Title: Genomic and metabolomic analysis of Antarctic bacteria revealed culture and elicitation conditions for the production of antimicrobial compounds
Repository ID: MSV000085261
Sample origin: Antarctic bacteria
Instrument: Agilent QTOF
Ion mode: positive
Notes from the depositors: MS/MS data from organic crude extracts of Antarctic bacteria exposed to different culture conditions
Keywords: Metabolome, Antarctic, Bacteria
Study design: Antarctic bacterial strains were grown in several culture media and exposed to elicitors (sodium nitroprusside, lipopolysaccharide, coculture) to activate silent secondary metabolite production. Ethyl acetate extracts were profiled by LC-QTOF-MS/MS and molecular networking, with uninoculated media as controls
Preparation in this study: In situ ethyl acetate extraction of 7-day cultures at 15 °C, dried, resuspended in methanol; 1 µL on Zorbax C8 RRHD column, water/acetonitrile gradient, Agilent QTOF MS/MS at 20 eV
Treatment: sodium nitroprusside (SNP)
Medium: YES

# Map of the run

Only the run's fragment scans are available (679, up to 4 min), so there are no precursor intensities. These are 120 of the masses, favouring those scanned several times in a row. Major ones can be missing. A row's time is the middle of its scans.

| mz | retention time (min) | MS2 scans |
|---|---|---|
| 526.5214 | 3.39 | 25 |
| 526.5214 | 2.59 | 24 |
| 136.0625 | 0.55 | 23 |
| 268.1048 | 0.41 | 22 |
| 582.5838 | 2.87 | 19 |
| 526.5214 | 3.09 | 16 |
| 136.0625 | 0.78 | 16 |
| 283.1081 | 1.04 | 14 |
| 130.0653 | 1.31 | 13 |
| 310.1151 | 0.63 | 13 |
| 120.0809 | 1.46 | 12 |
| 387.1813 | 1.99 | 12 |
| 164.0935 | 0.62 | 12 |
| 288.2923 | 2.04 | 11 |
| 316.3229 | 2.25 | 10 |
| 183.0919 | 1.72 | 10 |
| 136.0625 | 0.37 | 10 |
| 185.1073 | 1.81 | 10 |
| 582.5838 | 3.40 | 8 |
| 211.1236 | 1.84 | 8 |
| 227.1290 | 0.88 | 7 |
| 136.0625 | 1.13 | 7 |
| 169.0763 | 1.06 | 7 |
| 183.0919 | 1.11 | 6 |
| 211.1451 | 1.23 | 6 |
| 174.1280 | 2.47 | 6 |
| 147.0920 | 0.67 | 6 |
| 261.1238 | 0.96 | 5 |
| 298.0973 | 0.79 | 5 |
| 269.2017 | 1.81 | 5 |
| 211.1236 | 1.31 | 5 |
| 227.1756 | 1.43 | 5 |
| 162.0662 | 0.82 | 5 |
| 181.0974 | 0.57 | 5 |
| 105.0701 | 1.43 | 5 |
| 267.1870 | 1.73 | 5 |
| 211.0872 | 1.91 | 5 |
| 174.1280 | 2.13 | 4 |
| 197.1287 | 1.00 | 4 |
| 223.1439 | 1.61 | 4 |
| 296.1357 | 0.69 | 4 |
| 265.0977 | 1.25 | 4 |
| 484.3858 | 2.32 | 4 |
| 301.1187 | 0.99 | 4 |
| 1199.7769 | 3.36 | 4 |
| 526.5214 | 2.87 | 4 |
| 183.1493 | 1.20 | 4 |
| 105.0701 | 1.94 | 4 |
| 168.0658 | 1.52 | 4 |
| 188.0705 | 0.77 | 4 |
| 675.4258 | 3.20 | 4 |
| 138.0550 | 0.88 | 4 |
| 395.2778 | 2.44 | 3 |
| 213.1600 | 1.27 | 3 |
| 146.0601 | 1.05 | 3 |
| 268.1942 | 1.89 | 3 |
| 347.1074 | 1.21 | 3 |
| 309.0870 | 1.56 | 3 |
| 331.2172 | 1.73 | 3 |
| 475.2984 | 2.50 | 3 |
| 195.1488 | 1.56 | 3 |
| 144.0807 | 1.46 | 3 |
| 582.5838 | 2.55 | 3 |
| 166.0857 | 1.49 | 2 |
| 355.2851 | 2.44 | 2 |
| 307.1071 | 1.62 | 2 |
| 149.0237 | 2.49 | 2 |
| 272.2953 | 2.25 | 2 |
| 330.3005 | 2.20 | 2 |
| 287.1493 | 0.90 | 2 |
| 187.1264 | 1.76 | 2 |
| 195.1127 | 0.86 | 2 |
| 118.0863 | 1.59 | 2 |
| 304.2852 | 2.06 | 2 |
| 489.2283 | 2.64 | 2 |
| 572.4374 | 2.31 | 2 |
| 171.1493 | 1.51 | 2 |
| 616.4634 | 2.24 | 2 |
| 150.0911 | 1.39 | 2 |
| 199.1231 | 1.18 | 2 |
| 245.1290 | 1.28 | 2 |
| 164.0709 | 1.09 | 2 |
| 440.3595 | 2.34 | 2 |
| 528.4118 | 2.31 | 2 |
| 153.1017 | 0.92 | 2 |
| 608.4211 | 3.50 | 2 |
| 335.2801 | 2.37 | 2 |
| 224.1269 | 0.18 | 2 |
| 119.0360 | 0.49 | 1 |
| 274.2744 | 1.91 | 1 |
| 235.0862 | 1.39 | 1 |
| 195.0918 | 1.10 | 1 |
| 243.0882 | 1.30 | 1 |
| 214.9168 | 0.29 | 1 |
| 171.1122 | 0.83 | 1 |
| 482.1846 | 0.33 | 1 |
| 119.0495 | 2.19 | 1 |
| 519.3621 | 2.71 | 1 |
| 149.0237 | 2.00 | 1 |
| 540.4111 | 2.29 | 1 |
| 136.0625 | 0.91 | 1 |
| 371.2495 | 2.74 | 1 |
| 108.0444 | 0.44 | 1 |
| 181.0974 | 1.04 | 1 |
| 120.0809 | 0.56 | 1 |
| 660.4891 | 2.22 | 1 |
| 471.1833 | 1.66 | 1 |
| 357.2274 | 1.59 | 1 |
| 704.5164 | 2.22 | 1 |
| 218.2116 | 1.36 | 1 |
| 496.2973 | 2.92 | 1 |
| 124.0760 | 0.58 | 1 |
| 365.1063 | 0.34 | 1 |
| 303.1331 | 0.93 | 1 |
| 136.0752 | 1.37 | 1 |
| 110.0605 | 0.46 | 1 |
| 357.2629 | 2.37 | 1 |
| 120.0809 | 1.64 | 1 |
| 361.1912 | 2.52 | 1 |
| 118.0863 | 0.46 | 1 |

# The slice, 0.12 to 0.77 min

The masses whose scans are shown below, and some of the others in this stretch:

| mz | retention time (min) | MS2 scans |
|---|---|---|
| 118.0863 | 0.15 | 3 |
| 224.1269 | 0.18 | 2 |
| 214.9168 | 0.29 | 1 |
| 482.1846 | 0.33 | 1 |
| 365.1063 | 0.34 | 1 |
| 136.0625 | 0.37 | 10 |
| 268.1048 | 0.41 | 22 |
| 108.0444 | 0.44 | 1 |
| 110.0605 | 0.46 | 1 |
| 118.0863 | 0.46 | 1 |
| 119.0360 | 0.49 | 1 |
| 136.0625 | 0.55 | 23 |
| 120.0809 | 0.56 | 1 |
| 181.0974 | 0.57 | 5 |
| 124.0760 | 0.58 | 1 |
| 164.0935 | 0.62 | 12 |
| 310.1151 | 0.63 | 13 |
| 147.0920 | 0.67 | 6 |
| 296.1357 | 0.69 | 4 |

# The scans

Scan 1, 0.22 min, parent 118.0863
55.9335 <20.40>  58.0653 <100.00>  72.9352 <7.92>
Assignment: The ion is C5H12NO2+. Estimated probability 0.98.
Peaks: 58.0653 C3H8N+ (C2H4O2 lost)

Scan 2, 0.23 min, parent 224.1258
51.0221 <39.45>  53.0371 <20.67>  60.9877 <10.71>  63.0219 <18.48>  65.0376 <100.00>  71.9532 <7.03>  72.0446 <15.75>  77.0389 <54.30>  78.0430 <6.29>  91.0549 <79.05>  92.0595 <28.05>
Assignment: The ion is C12H18NO3+. A better scan would help confirm this. Estimated probability 0.91.
Peaks: 51.0221 C4H3+; 53.0371 C4H5+; 63.0219 C5H3+; 65.0376 C5H5+; 72.0446 C3H6NO+; 77.0389 C6H5+; 91.0549 C7H7+

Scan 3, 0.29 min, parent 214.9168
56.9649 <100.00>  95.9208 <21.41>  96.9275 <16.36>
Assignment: Reads as inorganic or metal-containing ion. Estimated probability 0.80.

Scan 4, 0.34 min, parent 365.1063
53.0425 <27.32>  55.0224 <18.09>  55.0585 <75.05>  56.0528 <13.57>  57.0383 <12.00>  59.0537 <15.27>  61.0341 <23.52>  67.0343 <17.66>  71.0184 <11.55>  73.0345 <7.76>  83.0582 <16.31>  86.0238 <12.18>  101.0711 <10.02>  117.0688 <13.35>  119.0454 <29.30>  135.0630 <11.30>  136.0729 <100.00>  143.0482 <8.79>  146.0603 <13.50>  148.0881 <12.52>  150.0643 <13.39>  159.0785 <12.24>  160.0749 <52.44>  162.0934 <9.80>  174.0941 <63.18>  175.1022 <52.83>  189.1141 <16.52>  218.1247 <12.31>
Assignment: By mass alone: 101.0711 C4H9N2O+, 86.0238 C3H4NO2+. Formula: undetermined. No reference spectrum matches.

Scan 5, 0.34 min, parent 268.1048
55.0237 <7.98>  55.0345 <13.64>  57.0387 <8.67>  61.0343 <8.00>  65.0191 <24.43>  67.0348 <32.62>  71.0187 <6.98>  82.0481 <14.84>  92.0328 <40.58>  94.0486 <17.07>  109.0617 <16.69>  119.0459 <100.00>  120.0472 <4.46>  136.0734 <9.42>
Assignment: Ion C10H14N5O4+, likely [M+H]+ of C10H13N5O4; structure open. A better scan would help confirm this. Estimated probability 0.78.
Peaks: 92.0328 C2H6NO3+; 94.0486 C2H8NO3+; 109.0617 C2H9N2O3+; 119.0459 C3H7N2O3+
Candidates for C10H13N5O4 [M+H]+, with the chance of each: Adenosine, Nc1ncnc2c1ncn2C1OC(CO)C(O)C1O 11%; 2-(hydroxymethyl)-5-(2-imino-1H-purin-9-yl)oxolane-3,4-diol, N=c1nc2c(c[nH]1)ncn2C1OC(CO)C(O)C1O 9%; Nc1ncnc2c1cnn2C1OC(CO)C(O)C1O 3%; none of these 77%

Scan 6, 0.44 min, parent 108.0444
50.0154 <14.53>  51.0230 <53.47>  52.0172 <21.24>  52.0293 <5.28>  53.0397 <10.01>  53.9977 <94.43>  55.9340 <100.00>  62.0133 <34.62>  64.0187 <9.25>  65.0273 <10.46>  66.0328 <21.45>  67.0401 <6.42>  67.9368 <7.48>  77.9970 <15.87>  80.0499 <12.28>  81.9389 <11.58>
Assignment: Ion C6H6NO+, likely [M+H]+ of C6H5NO; structure open. Estimated probability 0.87.
Peaks: 51.0230 C4H3+ (C2H3NO lost); 52.0172 C3H2N+ (C3H4O lost); 53.0397 C4H5+ (C2HNO lost); 53.9977 C2NO+ (C4H6 lost); 66.0328 C4H4N+ (C2H2O lost); 77.9970 C4NO+ (C2H6 lost); 80.0499 C5H6N+ (CO lost)

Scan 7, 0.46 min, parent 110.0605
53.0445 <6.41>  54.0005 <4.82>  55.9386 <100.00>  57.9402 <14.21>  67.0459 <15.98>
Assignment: The ion is C6H8NO+. A better scan would help confirm this. Some main peaks are unassigned, so the spectrum may be mixed.

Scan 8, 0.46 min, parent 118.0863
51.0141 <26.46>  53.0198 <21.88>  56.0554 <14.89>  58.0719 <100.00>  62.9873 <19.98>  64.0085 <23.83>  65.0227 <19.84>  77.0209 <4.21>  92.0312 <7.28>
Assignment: Best ion formula, uncertain: C5H12NO2+. A better scan would help confirm this. Some main peaks are unassigned, so the spectrum may be mixed.

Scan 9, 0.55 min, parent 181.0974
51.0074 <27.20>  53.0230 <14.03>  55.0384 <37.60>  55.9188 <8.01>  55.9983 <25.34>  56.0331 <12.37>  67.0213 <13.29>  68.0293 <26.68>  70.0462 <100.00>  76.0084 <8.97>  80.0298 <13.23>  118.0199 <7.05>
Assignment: Best ion formula, uncertain: C9H13N2O2+. A better scan would help confirm this. Some main peaks are unassigned, so the spectrum may be mixed.

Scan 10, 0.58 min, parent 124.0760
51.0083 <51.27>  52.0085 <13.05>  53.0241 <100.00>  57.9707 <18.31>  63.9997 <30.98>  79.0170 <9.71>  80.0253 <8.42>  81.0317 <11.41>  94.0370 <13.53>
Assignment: Best ion formula, uncertain: C7H10NO+. Some main peaks are unassigned, so the spectrum may be mixed.

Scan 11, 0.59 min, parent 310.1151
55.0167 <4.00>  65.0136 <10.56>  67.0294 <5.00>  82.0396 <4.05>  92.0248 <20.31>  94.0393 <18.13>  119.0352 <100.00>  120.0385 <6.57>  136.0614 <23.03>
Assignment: Ion C12H16N5O5+, likely [M+H]+ of C12H15N5O5; structure open. Estimated probability 0.85.
Peaks: 55.0167 C3H3O+; 65.0136 C3HN2+; 67.0294 C3H3N2+; 82.0396 C3H4N3+; 92.0248 C4H2N3+; 94.0393 C4H4N3+; 119.0352 C5H3N4+
Candidates for C12H15N5O5 [M+H]+, with the chance of each: CC(=O)OCC1OC(n2cnc3c(N)ncnc32)C(O)C1O 26%; none of these 74%

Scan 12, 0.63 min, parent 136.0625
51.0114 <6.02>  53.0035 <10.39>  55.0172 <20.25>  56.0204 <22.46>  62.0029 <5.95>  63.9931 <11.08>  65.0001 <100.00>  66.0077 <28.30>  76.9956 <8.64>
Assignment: Best ion formula, uncertain: C5H6N5+. A better scan would help confirm this. Some main peaks are unassigned, so the spectrum may be mixed.

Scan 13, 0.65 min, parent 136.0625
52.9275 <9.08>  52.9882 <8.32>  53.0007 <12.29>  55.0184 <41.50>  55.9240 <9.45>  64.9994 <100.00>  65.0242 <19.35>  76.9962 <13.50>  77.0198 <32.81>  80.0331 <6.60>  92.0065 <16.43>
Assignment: Best ion formula, uncertain: C5H6N5+. A better scan would help confirm this. Some main peaks are unassigned, so the spectrum may be mixed.

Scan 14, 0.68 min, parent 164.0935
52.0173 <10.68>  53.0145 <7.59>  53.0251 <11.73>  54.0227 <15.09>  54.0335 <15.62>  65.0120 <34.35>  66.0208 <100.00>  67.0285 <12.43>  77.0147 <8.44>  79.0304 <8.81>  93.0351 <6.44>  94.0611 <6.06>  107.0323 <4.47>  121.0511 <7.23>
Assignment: [M+H]+ of C7H9N5, probably 6-dimethylaminopurine, CN(C)c1ncnc2nc[nH]c12. Estimated probability 0.86.
Peaks: 52.0173 C3H2N+; 53.0145 C2HN2+; 54.0335 C3H4N+; 65.0120 C3HN2+ (C4H9N3 lost); 67.0285 C3H3N2+ (C4H7N3 lost); 77.0147 C4HN2+ (C3H9N3 lost); 79.0304 C4H3N2+ (C3H7N3 lost); 121.0511 C5H5N4+ (C2H5N lost)
Candidates for C7H9N5 [M+H]+, with the chance of each: 6-dimethylaminopurine, CN(C)c1ncnc2nc[nH]c12 86%; none of these 14%

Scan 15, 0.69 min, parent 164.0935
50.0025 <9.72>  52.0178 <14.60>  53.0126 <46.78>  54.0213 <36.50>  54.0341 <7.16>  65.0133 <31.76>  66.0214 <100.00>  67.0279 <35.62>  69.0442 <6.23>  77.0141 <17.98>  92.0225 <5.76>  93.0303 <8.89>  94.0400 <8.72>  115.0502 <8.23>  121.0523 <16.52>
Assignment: [M+H]+ of C7H9N5, probably 6-dimethylaminopurine, CN(C)c1ncnc2nc[nH]c12. Estimated probability 0.85.
Peaks: 50.0025 C3N+; 52.0178 C3H2N+; 53.0126 C2HN2+; 54.0341 C3H4N+; 65.0133 C3HN2+ (C4H9N3 lost); 67.0279 C3H3N2+ (C4H7N3 lost); 69.0442 C3H5N2+ (C4H5N3 lost); 77.0141 C4HN2+ (C3H9N3 lost); 92.0225 C4H2N3+ (C3H8N2 lost); 94.0400 C4H4N3+ (C3H6N2 lost)
Candidates for C7H9N5 [M+H]+, with the chance of each: 6-dimethylaminopurine, CN(C)c1ncnc2nc[nH]c12 85%; none of these 15%

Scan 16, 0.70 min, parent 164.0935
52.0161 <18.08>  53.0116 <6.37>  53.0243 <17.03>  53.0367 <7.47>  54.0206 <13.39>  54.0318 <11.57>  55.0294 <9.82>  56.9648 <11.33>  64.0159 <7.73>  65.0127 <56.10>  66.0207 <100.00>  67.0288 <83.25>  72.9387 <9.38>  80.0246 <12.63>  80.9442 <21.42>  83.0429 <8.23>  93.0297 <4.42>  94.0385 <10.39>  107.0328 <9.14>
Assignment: [M+H]+ of C7H9N5, probably 6-dimethylaminopurine, CN(C)c1ncnc2nc[nH]c12. Estimated probability 0.84.
Peaks: 55.0294 C2H3N2+; 65.0127 C3HN2+ (C4H9N3 lost); 67.0288 C3H3N2+ (C4H7N3 lost); 80.0246 C3H2N3+ (C4H8N2 lost); 94.0385 C4H4N3+ (C3H6N2 lost)
Candidates for C7H9N5 [M+H]+, with the chance of each: 6-dimethylaminopurine, CN(C)c1ncnc2nc[nH]c12 84%; none of these 16%

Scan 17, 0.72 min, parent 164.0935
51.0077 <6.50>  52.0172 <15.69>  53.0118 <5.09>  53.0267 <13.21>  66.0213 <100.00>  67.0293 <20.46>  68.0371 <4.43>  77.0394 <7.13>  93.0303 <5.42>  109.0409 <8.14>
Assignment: [M+H]+ of C7H9N5, probably 6-dimethylaminopurine, CN(C)c1ncnc2nc[nH]c12. Estimated probability 0.78.
Peaks: 52.0172 C3H2N+; 53.0118 C2HN2+; 67.0293 C3H3N2+ (C4H7N3 lost)
Candidates for C7H9N5 [M+H]+, with the chance of each: 6-dimethylaminopurine, CN(C)c1ncnc2nc[nH]c12 78%; N,N-dimethylpurin-4-amine, CN(C)C12N=CN=CC1=NC=N2 5%; none of these 17%

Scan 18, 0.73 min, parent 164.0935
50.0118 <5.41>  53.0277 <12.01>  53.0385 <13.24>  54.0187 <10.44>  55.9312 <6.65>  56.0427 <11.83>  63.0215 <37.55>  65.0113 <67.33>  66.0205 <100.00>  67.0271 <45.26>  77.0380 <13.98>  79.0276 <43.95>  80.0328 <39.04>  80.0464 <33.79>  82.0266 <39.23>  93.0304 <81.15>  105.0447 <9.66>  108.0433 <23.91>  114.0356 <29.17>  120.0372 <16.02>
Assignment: [M+H]+ of C7H9N5, probably 6-dimethylaminopurine, CN(C)c1ncnc2nc[nH]c12. A better scan would help confirm this. Estimated probability 0.82.
Peaks: 53.0385 C4H5+; 79.0276 C4H3N2+ (C3H7N3 lost); 105.0447 C6H5N2+ (CH5N3 lost)
Candidates for C7H9N5 [M+H]+, with the chance of each: 6-dimethylaminopurine, CN(C)c1ncnc2nc[nH]c12 82%; none of these 18%

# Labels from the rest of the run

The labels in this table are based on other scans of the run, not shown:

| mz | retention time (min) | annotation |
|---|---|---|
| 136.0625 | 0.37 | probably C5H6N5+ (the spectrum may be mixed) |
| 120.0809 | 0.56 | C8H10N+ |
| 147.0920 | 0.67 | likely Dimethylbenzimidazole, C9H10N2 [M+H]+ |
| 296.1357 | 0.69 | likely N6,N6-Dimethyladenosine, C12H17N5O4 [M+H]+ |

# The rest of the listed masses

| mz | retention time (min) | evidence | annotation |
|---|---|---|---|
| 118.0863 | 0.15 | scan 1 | C5H12NO2+ |
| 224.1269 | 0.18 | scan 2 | probably C12H18NO3+ |
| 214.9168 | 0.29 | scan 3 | probably an inorganic or metal-containing ion |
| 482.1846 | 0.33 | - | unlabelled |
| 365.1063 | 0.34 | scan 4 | unlabelled |
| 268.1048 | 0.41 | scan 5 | probably C10H13N5O4 [M+H]+ |
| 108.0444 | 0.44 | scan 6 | probably C6H5NO [M+H]+ |
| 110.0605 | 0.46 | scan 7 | probably C6H8NO+ (the spectrum may be mixed) |
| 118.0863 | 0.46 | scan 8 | tentatively C5H12NO2+ (the spectrum may be mixed) |
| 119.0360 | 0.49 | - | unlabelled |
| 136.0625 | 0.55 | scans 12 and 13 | tentatively C5H6N5+ (the spectrum may be mixed) |
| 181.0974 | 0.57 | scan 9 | tentatively C9H13N2O2+ (the spectrum may be mixed) |
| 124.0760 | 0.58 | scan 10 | tentatively C7H10NO+ (the spectrum may be mixed) |
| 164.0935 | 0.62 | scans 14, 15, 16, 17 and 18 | likely 6-dimethylaminopurine, C7H9N5 [M+H]+ |
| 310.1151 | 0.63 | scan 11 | probably C12H15N5O5 [M+H]+ |